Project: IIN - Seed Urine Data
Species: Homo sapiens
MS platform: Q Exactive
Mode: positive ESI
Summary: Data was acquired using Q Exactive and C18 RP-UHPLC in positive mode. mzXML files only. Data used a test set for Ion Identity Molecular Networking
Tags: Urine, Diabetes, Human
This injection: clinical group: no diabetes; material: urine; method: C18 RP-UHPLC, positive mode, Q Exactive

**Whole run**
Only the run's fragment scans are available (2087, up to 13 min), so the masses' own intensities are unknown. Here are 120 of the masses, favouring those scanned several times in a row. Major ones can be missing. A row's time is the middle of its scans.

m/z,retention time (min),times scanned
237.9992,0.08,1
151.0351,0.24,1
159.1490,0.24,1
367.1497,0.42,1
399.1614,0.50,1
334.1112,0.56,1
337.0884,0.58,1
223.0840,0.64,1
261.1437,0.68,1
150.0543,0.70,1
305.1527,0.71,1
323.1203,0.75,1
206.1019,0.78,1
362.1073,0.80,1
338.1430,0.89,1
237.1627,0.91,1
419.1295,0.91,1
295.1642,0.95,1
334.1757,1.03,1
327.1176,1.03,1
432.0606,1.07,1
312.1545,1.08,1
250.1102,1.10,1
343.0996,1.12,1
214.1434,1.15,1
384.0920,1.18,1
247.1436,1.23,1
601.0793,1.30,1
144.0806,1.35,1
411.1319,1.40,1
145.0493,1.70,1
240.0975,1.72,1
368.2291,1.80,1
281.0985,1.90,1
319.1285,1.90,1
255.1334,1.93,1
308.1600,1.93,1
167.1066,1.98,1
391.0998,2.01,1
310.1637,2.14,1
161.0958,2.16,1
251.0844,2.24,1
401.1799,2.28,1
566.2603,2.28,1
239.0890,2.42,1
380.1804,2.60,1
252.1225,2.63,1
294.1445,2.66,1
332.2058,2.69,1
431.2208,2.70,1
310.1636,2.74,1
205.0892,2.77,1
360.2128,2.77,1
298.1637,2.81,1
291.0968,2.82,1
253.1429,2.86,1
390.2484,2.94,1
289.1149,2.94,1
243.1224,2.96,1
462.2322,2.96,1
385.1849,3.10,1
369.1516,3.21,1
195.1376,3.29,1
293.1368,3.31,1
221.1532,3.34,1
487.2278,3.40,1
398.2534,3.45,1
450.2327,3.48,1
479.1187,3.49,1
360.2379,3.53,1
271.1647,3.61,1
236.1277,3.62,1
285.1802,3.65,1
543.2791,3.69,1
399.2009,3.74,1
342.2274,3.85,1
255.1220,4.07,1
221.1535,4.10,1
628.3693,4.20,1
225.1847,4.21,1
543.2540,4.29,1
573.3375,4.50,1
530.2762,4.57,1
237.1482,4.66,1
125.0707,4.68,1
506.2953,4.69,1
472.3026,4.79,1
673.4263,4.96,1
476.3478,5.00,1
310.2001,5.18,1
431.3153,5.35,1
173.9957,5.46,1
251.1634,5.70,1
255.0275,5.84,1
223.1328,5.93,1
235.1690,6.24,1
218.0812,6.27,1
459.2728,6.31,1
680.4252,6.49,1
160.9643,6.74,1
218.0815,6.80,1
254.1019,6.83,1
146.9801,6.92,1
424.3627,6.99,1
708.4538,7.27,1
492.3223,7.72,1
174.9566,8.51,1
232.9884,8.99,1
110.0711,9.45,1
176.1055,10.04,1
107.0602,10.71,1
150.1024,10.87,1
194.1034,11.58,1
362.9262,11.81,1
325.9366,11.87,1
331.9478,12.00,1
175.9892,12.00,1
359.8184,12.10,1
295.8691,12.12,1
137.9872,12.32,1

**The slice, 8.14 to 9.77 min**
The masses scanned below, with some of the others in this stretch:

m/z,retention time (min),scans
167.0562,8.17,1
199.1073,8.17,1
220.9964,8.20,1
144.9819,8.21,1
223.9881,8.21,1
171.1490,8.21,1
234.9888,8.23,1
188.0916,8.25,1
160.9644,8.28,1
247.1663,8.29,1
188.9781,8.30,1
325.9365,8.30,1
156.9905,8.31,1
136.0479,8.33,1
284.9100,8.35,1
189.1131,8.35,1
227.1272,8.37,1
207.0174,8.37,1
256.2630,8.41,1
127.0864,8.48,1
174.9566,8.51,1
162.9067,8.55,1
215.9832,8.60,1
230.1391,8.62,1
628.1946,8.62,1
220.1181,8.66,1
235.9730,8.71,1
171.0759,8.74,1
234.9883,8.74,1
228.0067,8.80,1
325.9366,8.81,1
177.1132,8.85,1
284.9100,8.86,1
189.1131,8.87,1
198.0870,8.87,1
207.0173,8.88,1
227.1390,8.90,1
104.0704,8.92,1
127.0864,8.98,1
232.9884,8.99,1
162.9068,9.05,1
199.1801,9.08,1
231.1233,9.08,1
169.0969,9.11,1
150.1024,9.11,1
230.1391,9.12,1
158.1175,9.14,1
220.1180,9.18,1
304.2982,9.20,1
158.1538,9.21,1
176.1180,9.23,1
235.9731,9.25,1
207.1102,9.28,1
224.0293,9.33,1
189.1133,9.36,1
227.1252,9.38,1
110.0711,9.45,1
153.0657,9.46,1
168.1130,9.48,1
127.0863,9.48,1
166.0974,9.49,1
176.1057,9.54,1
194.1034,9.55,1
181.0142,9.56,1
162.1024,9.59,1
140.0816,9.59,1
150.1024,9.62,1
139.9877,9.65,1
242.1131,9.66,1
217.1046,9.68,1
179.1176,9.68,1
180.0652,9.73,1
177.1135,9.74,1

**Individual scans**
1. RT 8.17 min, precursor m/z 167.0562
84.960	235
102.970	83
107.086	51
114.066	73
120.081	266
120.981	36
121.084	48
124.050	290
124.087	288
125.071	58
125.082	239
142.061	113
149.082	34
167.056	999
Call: C6H7N4O2+; most likely C6H6N4O2 as [M+H]+. No structure assigned.

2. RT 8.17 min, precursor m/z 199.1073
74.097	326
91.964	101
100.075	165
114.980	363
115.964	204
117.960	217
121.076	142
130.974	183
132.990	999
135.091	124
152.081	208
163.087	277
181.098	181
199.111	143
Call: Tentative composition C9H15N2O3+. This ion alone may not settle the call. Some main peaks are unassigned, so the spectrum may be mixed.

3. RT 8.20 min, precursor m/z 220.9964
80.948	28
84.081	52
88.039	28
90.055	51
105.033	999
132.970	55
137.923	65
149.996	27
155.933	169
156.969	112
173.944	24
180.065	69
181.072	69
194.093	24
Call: Formula: undetermined. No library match.

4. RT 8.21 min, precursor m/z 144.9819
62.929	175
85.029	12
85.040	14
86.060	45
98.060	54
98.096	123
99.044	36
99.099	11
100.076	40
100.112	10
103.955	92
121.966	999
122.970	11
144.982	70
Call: Likely inorganic or metal-containing ion. Estimated probability 0.80.

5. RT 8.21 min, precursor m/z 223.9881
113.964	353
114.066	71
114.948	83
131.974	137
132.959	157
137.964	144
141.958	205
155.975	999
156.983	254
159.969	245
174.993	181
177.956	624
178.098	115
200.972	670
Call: Likely inorganic or metal-containing ion. Estimated probability 0.80.

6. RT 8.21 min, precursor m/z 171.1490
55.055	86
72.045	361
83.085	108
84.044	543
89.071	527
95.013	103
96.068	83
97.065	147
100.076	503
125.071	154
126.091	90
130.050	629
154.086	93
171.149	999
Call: Ion formula C9H19N2O+; adduct and structure open. Estimated probability 1.00.
Assigned peaks: 171.149 C9H19N2O+ precursor; 126.091 C7H12NO+ (loss of C2H7N); 100.076 C5H10NO+ (loss of C4H9N); 97.065 C6H9O+ (loss of C3H10N2); 89.071 C3H9N2O+ (loss of C6H10); 84.044 C4H6NO+ (loss of C5H13N); 83.085 C6H11+ (loss of C3H8N2O); 72.045 C3H6NO+ (loss of C6H13N); 55.055 C4H7+

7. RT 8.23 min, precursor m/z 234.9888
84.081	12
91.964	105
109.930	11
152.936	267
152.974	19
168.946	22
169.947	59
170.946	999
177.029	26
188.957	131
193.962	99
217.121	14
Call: Likely inorganic or metal-containing ion. Estimated probability 0.80.

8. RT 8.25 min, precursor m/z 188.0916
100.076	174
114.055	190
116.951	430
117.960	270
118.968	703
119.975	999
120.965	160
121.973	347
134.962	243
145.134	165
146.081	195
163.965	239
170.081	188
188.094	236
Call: Tentative composition C8H14NO4+. Some main peaks are unassigned, so the spectrum may be mixed.

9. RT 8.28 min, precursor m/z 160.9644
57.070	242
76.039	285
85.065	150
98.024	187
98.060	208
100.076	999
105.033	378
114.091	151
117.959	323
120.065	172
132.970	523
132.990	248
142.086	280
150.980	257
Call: Mass differences fit CO to 132.970, HNCO to 117.959. Formula: undetermined. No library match.

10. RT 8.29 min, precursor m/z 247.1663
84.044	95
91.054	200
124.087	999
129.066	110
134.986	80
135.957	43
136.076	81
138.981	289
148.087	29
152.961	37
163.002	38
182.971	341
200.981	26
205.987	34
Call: C12H19N6+; most likely C6H9N3 as [2M+H]+. No structure assigned. This ion alone may not settle the call. Estimated probability 0.73.
Assigned peaks: 124.087 C6H10N3+; 91.054 C7H7+

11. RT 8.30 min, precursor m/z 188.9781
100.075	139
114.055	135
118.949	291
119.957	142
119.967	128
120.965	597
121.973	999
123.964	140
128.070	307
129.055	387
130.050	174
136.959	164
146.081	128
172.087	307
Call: Likely inorganic or metal-containing ion. A better scan would help confirm this. Estimated probability 0.78.

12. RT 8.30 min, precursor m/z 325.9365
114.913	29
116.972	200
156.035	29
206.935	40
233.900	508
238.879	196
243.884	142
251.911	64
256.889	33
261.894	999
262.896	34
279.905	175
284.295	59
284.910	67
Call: Likely inorganic or metal-containing ion. Estimated probability 0.80.

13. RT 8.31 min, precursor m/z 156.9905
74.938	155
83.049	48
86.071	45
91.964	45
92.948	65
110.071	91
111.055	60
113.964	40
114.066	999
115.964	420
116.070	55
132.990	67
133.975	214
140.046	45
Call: Likely inorganic or metal-containing ion. A better scan would help confirm this. Estimated probability 0.78.

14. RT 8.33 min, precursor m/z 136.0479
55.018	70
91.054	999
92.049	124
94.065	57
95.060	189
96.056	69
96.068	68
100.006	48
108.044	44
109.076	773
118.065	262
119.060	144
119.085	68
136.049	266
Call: By mass alone: 55.018 C3H3O+. Formula: undetermined. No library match.

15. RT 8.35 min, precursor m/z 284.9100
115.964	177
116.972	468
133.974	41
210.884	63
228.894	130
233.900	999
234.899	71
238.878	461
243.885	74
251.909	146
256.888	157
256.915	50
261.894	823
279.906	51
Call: Likely inorganic or metal-containing ion. Estimated probability 0.80.

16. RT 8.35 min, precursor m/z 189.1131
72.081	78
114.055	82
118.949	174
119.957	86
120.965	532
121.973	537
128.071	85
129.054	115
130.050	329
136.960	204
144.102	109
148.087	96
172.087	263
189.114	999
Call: Likely inorganic or metal-containing ion. A better scan would help confirm this. Estimated probability 0.78.

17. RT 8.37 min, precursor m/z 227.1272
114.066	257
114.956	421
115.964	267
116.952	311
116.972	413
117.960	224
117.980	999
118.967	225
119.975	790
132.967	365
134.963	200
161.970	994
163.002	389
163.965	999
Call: Tentative composition C12H19O4+. This spectrum alone may not be enough to confirm it. Some main peaks are unassigned, so the spectrum may be mixed.

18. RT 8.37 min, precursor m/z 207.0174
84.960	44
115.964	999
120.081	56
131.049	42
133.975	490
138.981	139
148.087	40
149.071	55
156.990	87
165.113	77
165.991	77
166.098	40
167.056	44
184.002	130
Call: Likely inorganic or metal-containing ion. Estimated probability 0.80.

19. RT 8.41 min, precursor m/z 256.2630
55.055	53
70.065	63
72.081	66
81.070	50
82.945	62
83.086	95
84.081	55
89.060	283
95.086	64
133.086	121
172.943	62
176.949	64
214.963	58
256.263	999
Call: Tentative composition C16H34NO+.

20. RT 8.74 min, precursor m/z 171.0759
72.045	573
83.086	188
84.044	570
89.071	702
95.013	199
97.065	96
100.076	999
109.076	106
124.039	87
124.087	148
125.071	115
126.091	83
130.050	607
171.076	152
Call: Ion formula C7H11N2O3+; adduct and structure open. Estimated probability 1.00.
Assigned peaks: 171.076 C7H11N2O3+ precursor; 130.050 C5H8NO3+ (loss of C2H3N); 125.071 C6H9N2O+ (loss of CH2O2); 124.039 C6H6NO2+ (loss of CH5NO); 109.076 C6H9N2+ (loss of CH2O3); 100.076 C5H10NO+ (loss of C2HNO2); 97.065 C6H9O+ (loss of CH2N2O2); 95.013 C5H3O2+ (loss of C2H8N2O); 89.071 C3H9N2O+ (loss of C4H2O2); 84.044 C4H6NO+ (loss of C3H5NO2); 83.086 C6H11+ (loss of CN2O3); 72.045 C3H6NO+ (loss of C4H5NO2)

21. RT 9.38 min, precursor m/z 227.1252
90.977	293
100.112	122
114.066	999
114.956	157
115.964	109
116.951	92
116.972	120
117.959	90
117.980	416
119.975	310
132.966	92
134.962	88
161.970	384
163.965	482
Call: Likely inorganic or metal-containing ion. Estimated probability 0.80.

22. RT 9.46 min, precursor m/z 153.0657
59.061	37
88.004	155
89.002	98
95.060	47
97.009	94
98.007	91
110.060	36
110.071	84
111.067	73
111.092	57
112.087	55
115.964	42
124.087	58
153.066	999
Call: C7H9N2O2+; most likely C7H8N2O2 as [M+H]+. No structure assigned.

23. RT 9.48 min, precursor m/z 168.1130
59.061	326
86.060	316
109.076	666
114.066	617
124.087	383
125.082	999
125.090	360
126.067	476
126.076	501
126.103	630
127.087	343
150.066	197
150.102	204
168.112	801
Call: Ion formula C8H14N3O+; adduct and structure open. Estimated probability 0.96.
Assigned peaks: 168.112 C8H14N3O+ precursor; 150.102 C8H12N3+ (loss of H2O); 127.087 C6H11N2O+ (loss of C2H3N); 126.103 C6H12N3+ (loss of C2H2O); 124.087 C6H10N3+ (loss of C2H4O); 114.066 C4H8N3O+ (loss of C4H6); 109.076 C6H9N2+ (loss of C2H5NO); 86.060 C4H8NO+ (loss of C4H6N2); 59.061 C2H7N2+

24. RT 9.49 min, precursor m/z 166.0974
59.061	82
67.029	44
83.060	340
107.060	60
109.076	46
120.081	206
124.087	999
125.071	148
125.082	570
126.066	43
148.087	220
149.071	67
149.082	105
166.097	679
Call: C8H12N3O+; most likely C8H11N3O as [M+H]+. No structure assigned. Estimated probability 0.87.
Ranked candidates for C8H11N3O [M+H]+: N-(2,5-dimethylpyrimidin-4-yl)acetamide, CC(=O)Nc1nc(C)ncc1C (in silico) (9%); CC(=O)Nc1cnc(C)nc1C (in silico) (4%); CC(=O)Nc1nc(C)cnc1C (in silico) (4%); none of these (83%)
Assigned peaks: 166.097 C8H12N3O+ precursor; 149.071 C8H9N2O+ (loss of NH3); 148.087 C8H10N3+ (loss of H2O); 126.066 C5H8N3O+ (loss of C3H4); 125.071 C6H9N2O+ (loss of C2H3N); 124.087 C6H10N3+ (loss of C2H2O); 109.076 C6H9N2+ (loss of C2H3NO); 107.060 C6H7N2+ (loss of C2H5NO); 83.060 C4H7N2+ (loss of C4H5NO); 67.029 C3H3N2+ (loss of C5H9NO); 59.061 C2H7N2+

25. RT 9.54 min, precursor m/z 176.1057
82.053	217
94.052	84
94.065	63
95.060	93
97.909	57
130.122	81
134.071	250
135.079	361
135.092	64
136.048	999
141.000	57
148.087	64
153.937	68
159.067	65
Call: By mass alone: 135.092 C8H11N2+, 134.071 C7H8N3+, 94.065 C6H8N+. Formula: undetermined. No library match.

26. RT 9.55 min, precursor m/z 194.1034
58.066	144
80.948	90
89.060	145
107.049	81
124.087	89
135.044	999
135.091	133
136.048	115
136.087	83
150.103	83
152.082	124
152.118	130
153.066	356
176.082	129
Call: Tentative composition C8H12N5O+. This spectrum alone may not be enough to confirm it.

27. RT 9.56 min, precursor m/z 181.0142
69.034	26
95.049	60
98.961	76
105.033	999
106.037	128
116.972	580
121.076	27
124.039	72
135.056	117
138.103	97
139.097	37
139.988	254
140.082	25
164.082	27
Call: Likely inorganic or metal-containing ion. Estimated probability 0.80.

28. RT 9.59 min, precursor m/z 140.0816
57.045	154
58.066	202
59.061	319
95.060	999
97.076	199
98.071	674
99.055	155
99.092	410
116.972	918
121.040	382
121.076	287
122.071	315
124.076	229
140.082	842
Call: C6H10N3O+; most likely C6H9N3O as [M+H]+. No structure assigned. Estimated probability 0.82.
Assigned peaks: 140.082 C6H10N3O+ precursor; 122.071 C6H8N3+ (loss of H2O); 99.055 C4H7N2O+ (loss of C2H3N); 98.071 C4H8N3+ (loss of C2H2O); 97.076 C5H9N2+ (loss of HNCO); 95.060 C5H7N2+ (loss of CH3NO); 59.061 C2H7N2+ (loss of C4H3NO); 58.066 C3H8N+ (loss of C3H2N2O); 57.045 C2H5N2+ (loss of C4H5NO)

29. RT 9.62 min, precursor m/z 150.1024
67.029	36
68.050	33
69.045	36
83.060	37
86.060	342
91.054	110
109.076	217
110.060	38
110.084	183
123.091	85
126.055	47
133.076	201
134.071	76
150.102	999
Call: Ion formula C8H12N3+; adduct and structure open. Estimated probability 0.99.
Assigned peaks: 150.102 C8H12N3+ precursor; 134.071 C7H8N3+ (loss of CH4); 133.076 C8H9N2+ (loss of NH3); 123.091 C7H11N2+ (loss of HCN); 109.076 C6H9N2+ (loss of C2H3N); 91.054 C7H7+ (loss of CH5N3); 83.060 C4H7N2+ (loss of C4H5N); 69.045 C3H5N2+ (loss of C5H7N); 68.050 C4H6N+ (loss of C4H6N2); 67.029 C3H3N2+ (loss of C5H9N)

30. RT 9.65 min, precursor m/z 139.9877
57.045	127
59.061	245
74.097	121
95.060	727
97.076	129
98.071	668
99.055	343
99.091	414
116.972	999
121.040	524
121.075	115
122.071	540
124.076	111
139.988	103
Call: Formula: undetermined. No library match.

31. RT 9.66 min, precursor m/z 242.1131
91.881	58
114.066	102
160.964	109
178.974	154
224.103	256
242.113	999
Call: Tentative composition C10H16N3O4+. Estimated probability 0.53.
Ranked candidates for C10H15N3O4 [M+H]+: CC(C(=O)O)C(C)C(=O)NCCc1ncon1 (10%); none of these (90%)
Assigned peaks: 242.113 C10H16N3O4+ precursor; 224.103 C10H14N3O3+ (loss of H2O); 114.066 C4H8N3O+

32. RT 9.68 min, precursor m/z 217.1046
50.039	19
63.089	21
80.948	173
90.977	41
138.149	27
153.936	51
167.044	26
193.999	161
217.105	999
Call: Likely inorganic or metal-containing ion. A better scan would help confirm this. Estimated probability 0.78.

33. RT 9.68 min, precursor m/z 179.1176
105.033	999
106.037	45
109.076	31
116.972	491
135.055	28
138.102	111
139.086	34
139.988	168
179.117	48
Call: Tentative composition C10H15N2O+. Estimated probability 0.86. Likely class: Benzene and substituted derivatives.
Assigned peaks: 179.117 C10H15N2O+ precursor; 105.033 C7H5O+ (loss of C3H10N2)

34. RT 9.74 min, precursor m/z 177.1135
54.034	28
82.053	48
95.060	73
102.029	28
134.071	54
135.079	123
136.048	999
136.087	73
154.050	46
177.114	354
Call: Tentative composition C9H13N4+. Some main peaks are unassigned, so the spectrum may be mixed.

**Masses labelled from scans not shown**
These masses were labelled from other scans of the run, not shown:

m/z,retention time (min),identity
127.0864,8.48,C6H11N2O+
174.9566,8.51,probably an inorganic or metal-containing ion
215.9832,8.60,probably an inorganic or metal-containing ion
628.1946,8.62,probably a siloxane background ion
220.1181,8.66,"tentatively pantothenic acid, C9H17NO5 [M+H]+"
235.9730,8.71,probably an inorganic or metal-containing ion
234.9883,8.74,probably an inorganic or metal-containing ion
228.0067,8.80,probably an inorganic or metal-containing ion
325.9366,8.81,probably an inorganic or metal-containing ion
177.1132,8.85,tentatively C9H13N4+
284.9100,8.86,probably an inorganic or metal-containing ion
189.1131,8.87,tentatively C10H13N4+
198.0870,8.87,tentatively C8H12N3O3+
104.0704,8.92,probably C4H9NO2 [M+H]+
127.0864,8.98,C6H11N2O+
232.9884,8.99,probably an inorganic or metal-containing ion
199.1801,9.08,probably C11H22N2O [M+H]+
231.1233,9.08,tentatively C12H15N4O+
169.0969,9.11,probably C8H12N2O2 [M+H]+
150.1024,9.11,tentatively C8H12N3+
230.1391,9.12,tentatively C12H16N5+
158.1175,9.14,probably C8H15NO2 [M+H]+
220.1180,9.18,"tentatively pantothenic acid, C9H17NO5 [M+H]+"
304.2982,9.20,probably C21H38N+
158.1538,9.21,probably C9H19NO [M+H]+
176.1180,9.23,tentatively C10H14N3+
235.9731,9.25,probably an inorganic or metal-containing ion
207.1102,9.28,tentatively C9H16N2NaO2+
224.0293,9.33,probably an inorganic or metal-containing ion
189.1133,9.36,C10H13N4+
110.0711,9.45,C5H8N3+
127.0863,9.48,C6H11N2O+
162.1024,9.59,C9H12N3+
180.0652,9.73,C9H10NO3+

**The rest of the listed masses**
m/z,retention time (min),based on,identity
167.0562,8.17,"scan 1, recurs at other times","probably C6H6N4O2 [M+H]+ (perhaps background, or a peak's tail)"
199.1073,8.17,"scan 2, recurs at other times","tentatively C9H15N2O3+ (the spectrum may be mixed) (perhaps background, or a peak's tail)"
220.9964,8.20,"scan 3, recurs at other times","unassigned (perhaps background, or a peak's tail)"
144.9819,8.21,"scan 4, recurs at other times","probably an inorganic or metal-containing ion (perhaps background, or a peak's tail)"
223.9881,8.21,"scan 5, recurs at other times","probably an inorganic or metal-containing ion (perhaps background, or a peak's tail)"
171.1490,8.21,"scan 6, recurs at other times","C9H19N2O+ (perhaps background, or a peak's tail)"
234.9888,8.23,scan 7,probably an inorganic or metal-containing ion
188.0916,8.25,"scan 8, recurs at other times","tentatively C8H14NO4+ (the spectrum may be mixed) (perhaps background, or a peak's tail)"
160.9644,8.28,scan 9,unassigned
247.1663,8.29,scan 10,probably C6H9N3 [2M+H]+
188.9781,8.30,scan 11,probably an inorganic or metal-containing ion
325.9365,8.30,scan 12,probably an inorganic or metal-containing ion
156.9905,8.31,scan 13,probably an inorganic or metal-containing ion
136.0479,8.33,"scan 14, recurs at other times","unassigned (perhaps background, or a peak's tail)"
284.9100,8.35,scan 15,probably an inorganic or metal-containing ion
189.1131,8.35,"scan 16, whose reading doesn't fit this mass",unassigned
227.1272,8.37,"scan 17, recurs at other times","tentatively C12H19O4+ (the spectrum may be mixed) (perhaps background, or a peak's tail)"
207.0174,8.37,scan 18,probably an inorganic or metal-containing ion
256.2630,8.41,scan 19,tentatively C16H34NO+
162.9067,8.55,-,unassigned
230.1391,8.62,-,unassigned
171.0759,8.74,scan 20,C7H11N2O3+
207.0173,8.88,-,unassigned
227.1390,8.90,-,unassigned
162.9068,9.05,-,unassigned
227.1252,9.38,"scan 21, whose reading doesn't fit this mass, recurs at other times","unassigned (perhaps background, or a peak's tail)"
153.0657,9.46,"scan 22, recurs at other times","probably C7H8N2O2 [M+H]+ (perhaps background, or a peak's tail)"
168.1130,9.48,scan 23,C8H14N3O+
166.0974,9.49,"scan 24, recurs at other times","probably C8H11N3O [M+H]+ (perhaps background, or a peak's tail)"
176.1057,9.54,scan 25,unassigned
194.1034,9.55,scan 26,tentatively C8H12N5O+
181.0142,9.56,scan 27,probably an inorganic or metal-containing ion
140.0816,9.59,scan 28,probably C6H9N3O [M+H]+
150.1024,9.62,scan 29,C8H12N3+
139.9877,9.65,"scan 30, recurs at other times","unassigned (perhaps background, or a peak's tail)"
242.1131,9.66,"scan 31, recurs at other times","tentatively C10H16N3O4+ (perhaps background, or a peak's tail)"
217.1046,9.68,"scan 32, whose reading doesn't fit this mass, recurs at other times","unassigned (perhaps background, or a peak's tail)"
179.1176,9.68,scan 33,tentatively C10H15N2O+
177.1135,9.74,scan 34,tentatively C9H13N4+ (the spectrum may be mixed)